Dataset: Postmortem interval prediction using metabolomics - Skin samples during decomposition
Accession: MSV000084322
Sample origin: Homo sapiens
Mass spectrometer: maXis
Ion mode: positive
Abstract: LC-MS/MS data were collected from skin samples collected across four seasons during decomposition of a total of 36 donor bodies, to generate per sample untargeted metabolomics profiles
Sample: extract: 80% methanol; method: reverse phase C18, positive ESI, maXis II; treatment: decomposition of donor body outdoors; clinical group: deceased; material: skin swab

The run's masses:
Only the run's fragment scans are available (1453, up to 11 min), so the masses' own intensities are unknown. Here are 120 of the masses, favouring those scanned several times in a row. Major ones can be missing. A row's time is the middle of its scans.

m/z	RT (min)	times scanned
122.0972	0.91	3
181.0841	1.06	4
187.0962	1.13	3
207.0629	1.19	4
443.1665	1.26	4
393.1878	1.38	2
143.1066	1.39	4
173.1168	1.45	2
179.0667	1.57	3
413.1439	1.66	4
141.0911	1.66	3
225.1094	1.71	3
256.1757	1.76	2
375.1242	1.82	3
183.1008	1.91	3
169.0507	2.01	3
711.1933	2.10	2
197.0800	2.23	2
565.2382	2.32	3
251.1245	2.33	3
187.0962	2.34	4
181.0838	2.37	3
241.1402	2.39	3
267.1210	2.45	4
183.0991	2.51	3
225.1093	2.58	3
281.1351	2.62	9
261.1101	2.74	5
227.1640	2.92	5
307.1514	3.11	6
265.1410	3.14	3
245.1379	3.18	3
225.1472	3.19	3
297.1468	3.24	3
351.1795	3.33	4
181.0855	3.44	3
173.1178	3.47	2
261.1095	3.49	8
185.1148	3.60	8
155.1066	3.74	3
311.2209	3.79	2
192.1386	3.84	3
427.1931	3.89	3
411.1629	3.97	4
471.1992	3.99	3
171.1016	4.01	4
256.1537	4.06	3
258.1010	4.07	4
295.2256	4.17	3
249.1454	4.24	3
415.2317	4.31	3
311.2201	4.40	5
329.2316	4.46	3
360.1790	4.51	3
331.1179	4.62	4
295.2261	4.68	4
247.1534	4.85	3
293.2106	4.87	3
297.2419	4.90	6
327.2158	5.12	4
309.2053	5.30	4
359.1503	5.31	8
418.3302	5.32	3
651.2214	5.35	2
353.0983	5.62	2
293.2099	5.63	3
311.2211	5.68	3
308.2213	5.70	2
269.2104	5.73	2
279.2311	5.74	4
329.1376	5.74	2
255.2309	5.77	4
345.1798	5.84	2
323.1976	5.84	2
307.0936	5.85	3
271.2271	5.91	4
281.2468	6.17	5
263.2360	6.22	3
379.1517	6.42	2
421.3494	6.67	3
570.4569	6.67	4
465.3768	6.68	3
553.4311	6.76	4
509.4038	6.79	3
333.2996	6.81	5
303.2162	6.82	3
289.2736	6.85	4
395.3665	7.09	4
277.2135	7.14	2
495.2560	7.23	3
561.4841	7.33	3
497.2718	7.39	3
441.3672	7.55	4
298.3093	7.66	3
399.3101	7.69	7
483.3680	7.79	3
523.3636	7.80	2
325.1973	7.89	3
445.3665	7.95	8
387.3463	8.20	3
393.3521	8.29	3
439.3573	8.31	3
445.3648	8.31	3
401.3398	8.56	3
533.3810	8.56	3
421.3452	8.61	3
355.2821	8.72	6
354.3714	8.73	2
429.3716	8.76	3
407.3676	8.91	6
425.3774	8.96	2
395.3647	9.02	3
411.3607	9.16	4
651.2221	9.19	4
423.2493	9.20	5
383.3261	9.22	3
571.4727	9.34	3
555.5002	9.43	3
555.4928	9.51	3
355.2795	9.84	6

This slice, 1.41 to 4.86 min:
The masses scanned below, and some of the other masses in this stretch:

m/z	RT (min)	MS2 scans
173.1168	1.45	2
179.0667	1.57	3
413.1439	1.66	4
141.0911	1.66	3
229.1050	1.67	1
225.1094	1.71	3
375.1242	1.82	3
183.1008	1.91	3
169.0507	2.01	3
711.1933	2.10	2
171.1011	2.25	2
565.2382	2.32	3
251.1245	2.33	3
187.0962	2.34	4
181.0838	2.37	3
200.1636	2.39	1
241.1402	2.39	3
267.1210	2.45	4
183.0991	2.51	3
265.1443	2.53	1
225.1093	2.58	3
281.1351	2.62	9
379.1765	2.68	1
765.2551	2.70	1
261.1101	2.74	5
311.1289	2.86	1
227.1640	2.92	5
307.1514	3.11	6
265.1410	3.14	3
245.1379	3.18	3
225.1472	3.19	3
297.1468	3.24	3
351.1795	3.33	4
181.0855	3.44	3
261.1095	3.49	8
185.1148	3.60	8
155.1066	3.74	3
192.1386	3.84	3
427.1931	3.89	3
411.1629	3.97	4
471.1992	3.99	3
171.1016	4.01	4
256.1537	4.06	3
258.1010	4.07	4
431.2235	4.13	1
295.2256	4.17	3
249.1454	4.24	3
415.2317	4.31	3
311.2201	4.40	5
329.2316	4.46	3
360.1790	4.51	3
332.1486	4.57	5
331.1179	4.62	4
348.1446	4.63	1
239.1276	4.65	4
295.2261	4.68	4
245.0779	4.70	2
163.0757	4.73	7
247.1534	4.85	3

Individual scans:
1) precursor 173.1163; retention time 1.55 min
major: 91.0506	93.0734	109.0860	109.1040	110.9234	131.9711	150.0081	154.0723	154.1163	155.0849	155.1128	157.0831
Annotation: Best ion formula, uncertain: C9H17O3+. This scan alone may not settle the call.

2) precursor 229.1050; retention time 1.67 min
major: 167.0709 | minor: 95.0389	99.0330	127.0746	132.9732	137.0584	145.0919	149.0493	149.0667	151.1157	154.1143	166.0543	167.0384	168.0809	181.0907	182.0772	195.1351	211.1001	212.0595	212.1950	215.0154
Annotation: Best ion formula, uncertain: C11H17O5+. Confidence 0.71.
Chance of each structure for C11H16O5 [M+H]+: 6% 3-(4-hydroxy-3,5-dimethoxyphenyl)propane-1,2-diol, COc1cc(CC(O)CO)cc(OC)c1O; 6% chlamydospordiol, COc1cc(=O)oc(C(C)C(C)O)c1CO; 3% COc1cc(O)c(CC(O)CO)cc1OC (in silico); 85% not listed
Peaks: m/z 127.0746 C7H11O2+; m/z 137.0584 C8H9O2+ loss of C3H8O3; m/z 167.0709 C9H11O3+ loss of C2H6O2

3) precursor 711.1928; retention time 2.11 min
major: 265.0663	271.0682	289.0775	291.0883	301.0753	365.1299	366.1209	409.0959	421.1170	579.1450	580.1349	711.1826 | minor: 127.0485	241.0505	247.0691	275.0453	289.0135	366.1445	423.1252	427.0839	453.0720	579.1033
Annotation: Best ion formula, uncertain: C35H35O16+. This scan alone may not settle the call. Confidence 0.69.
Chance of each structure for C35H34O16 [M+H]+: 6% Oc1cc(O)c2c(c1)OC(c1ccc(O)c(O)c1)C(OC1OCC(O)C(O)C1O)C2c1c(O)cc(O)c2c1OC(c1ccc(O)c(O)c1)C(O)C2 (in silico); 5% Oc1cc(O)c2c(c1)OC(c1ccc(O)c(O)c1)C(O)C2c1c(OC2OCC(O)C(O)C2O)cc(O)c2c1OC(c1ccc(O)c(O)c1)C(O)C2; 89% not listed
Peaks: m/z 241.0505 C14H9O4+; m/z 271.0682 C8H15O10+; m/z 289.0775 C8H17O11+; m/z 291.0883 C15H15O6+; m/z 301.0753 C9H17O11+; m/z 579.1033 C25H23O16+; m/z 579.1450 C30H27O12+

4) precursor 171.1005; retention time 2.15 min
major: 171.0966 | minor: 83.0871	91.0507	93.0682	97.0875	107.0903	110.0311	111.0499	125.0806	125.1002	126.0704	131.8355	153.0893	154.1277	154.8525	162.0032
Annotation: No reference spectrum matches. No formula scored well. Losses from the precursor: H2O to 153.0893.

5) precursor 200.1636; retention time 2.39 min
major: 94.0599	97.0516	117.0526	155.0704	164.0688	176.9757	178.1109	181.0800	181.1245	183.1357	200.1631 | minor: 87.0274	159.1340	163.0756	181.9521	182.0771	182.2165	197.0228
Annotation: Best ion formula, uncertain: C11H22NO2+. This ion alone may not settle the call. Much of the strong signal is not assigned to this ion.

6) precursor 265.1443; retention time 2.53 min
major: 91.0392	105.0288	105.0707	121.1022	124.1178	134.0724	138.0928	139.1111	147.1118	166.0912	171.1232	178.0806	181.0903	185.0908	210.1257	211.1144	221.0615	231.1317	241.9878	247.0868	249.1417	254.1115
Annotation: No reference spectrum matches. No formula scored well. Losses from the precursor: 3 H2O to 211.1144. By mass alone: 121.1022 C9H13+.

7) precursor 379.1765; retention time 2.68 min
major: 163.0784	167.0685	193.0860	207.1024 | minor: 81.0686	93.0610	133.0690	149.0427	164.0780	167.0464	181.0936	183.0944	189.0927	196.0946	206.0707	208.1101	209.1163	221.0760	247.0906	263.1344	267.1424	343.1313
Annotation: Best ion formula, uncertain: C20H27O7+. This ion alone may not settle the call. Confidence 0.51.
Peaks: m/z 81.0686 C6H9+; m/z 189.0927 C12H13O2+; m/z 193.0860 C11H13O3+; m/z 207.1024 C12H15O3+; m/z 209.1163 C12H17O3+

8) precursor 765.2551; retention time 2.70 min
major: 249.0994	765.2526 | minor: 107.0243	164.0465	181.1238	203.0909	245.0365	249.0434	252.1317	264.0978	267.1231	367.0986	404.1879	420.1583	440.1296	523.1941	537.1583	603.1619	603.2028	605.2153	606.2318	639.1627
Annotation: Best ion formula, uncertain: C34H46NaO18+. Confidence 0.69. Likely class: Lignan glycosides.
Chance of each structure for C34H46O18 [M+Na]+: 25% Eleutheroside E, COc1cc(C2OCC3C(c4cc(OC)c(OC5OC(CO)C(O)C(O)C5O)c(OC)c4)OCC23)cc(OC)c1OC1OC(CO)C(O)C(O)C1O; 3% COc1cc(C2OCC3C(c4cc(OC)c(OC5OC(CO)C(O)C(O)C5O)c(OC)c4)OCC23)cc(CO)c1OC1OC(CO)C(O)C(O)C1O; 3% COc1cc(C2OCC3C(c4cc(OC)c(OC5OC(OC)C(O)C(O)C5O)c(OC)c4)OCC23)cc(OC)c1OC1OC(CO)C(O)C(O)C1O; 69% not listed
Peaks: m/z 181.1238 C11H17O2+; m/z 249.0994 C10H17O7+; m/z 523.1941 C27H32NaO9+; m/z 603.1619 C25H31O17+; m/z 603.2028 C28H36NaO13+; m/z 605.2153 C28H38NaO13+; m/z 639.1627 C28H31O17+; m/z 765.2526 C34H46NaO18+ precursor

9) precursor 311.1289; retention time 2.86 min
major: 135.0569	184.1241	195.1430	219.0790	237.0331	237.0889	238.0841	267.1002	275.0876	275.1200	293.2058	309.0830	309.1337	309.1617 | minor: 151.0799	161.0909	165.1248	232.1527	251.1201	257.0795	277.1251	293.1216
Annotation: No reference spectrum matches. No formula scored well. Losses from the precursor: H2O to 293.1216. By mass alone: 161.0909 C6H13N2O3+.

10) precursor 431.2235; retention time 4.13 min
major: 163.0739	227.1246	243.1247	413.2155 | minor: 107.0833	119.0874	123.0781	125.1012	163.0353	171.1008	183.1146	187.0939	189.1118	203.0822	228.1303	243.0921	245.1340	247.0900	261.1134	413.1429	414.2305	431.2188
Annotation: Best ion formula, uncertain: C21H35O9+. The call may need more than this one scan. Much of the strong signal is not assigned to this ion.

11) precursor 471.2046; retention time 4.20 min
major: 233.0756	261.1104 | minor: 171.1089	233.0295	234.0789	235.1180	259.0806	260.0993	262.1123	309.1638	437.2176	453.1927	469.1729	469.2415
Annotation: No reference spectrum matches. Formula candidates: C24H31N4O4S+ 0.11.

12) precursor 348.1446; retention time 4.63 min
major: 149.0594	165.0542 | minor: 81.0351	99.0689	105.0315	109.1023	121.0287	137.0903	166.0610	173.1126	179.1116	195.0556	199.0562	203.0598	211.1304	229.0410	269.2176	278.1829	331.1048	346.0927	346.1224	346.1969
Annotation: Best ion formula, uncertain: C18H22NO6+. This ion alone may not settle the call. Confidence 0.73.
Peaks: m/z 81.0351 C5H5O+; m/z 109.1023 C8H13+; m/z 121.0287 C7H5O2+; m/z 149.0594 C9H9O2+; m/z 165.0542 C9H9O3+

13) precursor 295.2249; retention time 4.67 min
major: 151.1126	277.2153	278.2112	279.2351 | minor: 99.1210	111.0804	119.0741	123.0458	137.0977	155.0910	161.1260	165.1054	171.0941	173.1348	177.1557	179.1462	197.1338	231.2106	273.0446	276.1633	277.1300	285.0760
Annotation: Best ion formula, uncertain: C18H31O3+. Much of the strong signal is not assigned to this ion.

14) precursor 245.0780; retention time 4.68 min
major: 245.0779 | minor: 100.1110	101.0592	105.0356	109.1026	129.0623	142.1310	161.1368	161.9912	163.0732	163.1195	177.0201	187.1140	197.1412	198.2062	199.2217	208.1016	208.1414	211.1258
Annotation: The ion is C12H14NaO4+. This ion alone may not settle the call.

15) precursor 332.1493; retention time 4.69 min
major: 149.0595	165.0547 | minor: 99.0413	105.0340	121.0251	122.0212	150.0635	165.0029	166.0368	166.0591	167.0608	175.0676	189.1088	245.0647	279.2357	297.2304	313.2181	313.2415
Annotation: Best ion formula, uncertain: C18H22NO5+. This scan alone may not settle the call. Confidence 0.86.
Peaks: m/z 105.0340 C7H5O+; m/z 149.0595 C9H9O2+; m/z 165.0547 C9H9O3+

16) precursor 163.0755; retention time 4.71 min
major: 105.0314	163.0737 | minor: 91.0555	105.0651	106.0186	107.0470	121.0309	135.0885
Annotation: Best ion formula, uncertain: C10H11O2+. This scan alone may not settle the call.

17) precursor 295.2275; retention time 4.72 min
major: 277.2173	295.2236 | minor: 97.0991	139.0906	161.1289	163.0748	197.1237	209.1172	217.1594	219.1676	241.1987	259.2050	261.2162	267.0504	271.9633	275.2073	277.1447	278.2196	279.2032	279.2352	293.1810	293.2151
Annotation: Best ion formula, uncertain: C18H31O3+.

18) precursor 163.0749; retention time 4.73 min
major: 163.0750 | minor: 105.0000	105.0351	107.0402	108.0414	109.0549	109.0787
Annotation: Best ion formula, uncertain: C10H11O2+. Possibly formed in the source.

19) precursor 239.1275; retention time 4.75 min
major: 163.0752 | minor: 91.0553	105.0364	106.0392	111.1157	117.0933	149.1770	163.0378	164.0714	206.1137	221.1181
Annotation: Ion C13H19O4+, likely [M+H]+ of C13H18O4; structure open. Confidence 0.93. Likely class: Benzene and substituted derivatives. This scan alone may not settle the call.
Chance of each structure for C13H18O4 [M+H]+: 17% 1-(2-hydroxypropoxy)propan-2-yl benzoate, CC(O)COCC(C)OC(=O)c1ccccc1; 8% 1-(1-hydroxypropan-2-yloxy)propan-2-yl benzoate, CC(CO)OCC(C)OC(=O)c1ccccc1; 8% 2-(2-hydroxypropoxy)propyl benzoate, CC(O)COC(C)COC(=O)c1ccccc1; 5% 3-(3-hydroxypropoxy)propyl benzoate, O=C(OCCCOCCCO)c1ccccc1; 4% 2-(1-hydroxypropan-2-yloxy)propyl benzoate, CC(CO)OC(C)COC(=O)c1ccccc1; 58% not listed
Peaks: m/z 163.0752 C10H11O2+ loss of C3H8O2

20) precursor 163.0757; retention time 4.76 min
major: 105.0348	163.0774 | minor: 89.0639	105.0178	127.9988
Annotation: Best ion formula, uncertain: C10H11O2+. Possibly formed in the source. Confidence 0.52.
Peaks: m/z 105.0348 C7H5O+ loss of C3H6O; m/z 163.0774 C10H11O2+ precursor

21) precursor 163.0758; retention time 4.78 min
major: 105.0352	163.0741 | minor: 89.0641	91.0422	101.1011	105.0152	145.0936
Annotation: The ion is C10H11O2+. This scan alone may not settle the call. Confidence 0.98.
Chance of each structure: 22% Allyl benzoate, C=CCOC(=O)c1ccccc1 as [M+H]+; 11% Benzoylacetone, CC(=O)CC(=O)c1ccccc1 as [M+H]+; 10% 3-hydroxypropyl benzoate, O=C(OCCCO)c1ccccc1 as [M+H-H2O]+; 3% cyclopropyl benzoate, O=C(OC1CC1)c1ccccc1 as [M+H]+; 54% not listed
Peaks: m/z 105.0352 C7H5O+ loss of C3H6O; m/z 163.0741 C10H11O2+ precursor

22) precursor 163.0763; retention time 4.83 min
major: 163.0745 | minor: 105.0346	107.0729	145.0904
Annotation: Best ion formula, uncertain: C10H11O2+. Possibly formed in the source. Confidence 0.62.
Peaks: m/z 105.0346 C7H5O+ loss of C3H6O; m/z 163.0745 C10H11O2+ precursor

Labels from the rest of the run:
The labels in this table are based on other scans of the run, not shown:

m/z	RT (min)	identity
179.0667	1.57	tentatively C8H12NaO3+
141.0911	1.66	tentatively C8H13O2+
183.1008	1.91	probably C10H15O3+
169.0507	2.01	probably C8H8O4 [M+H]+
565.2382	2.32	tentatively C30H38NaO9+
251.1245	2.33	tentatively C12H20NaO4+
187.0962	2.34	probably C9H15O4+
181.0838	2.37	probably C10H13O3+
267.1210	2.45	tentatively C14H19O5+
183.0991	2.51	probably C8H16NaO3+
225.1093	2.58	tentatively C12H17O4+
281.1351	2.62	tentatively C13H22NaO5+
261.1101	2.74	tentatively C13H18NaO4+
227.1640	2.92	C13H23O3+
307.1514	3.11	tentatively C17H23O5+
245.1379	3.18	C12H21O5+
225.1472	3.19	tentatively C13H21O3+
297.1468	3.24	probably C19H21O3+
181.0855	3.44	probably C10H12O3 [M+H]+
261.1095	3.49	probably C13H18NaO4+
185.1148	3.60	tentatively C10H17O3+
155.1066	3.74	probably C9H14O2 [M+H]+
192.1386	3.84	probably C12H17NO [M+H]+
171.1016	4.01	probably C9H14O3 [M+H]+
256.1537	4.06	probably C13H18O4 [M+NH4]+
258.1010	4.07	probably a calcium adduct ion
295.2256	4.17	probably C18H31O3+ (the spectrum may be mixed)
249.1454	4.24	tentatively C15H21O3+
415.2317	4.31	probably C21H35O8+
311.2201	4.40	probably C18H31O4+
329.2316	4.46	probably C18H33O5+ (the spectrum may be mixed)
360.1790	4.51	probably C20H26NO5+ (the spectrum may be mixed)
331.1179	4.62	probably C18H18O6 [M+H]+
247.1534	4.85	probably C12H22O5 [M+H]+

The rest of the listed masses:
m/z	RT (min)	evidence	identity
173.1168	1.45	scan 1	tentatively C9H17O3+
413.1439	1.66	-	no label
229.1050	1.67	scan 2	tentatively C11H17O5+
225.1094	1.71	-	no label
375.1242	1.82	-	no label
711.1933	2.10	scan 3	tentatively C35H35O16+
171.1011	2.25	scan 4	no label
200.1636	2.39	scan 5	tentatively C11H22NO2+ (the spectrum may be mixed)
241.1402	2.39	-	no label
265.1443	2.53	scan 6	no label
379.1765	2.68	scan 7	tentatively C20H27O7+
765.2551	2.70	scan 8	tentatively C34H46NaO18+
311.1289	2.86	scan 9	no label
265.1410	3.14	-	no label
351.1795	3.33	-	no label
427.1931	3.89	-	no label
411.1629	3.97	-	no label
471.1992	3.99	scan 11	no label
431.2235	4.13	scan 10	tentatively C21H35O9+ (the spectrum may be mixed)
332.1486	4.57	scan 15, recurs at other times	tentatively C18H22NO5+ (perhaps background, or a peak's tail)
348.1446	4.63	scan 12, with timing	probably [M+NH4]+ of the molecule that gives 331.1179 (C18H18O6)
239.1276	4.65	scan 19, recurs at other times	probably C13H18O4 [M+H]+ (perhaps background, or a peak's tail)
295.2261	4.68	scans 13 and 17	tentatively C18H31O3+ (the spectrum may be mixed)
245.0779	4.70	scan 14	probably C12H14NaO4+
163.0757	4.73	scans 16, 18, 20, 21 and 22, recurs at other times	tentatively C10H11O2+ (perhaps background, or a peak's tail)

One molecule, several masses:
- At 4.62 min, 2 masses probably come from one molecule, C18H18O6: 331.1179 [M+H]+ and 348.1446 [M+NH4]+.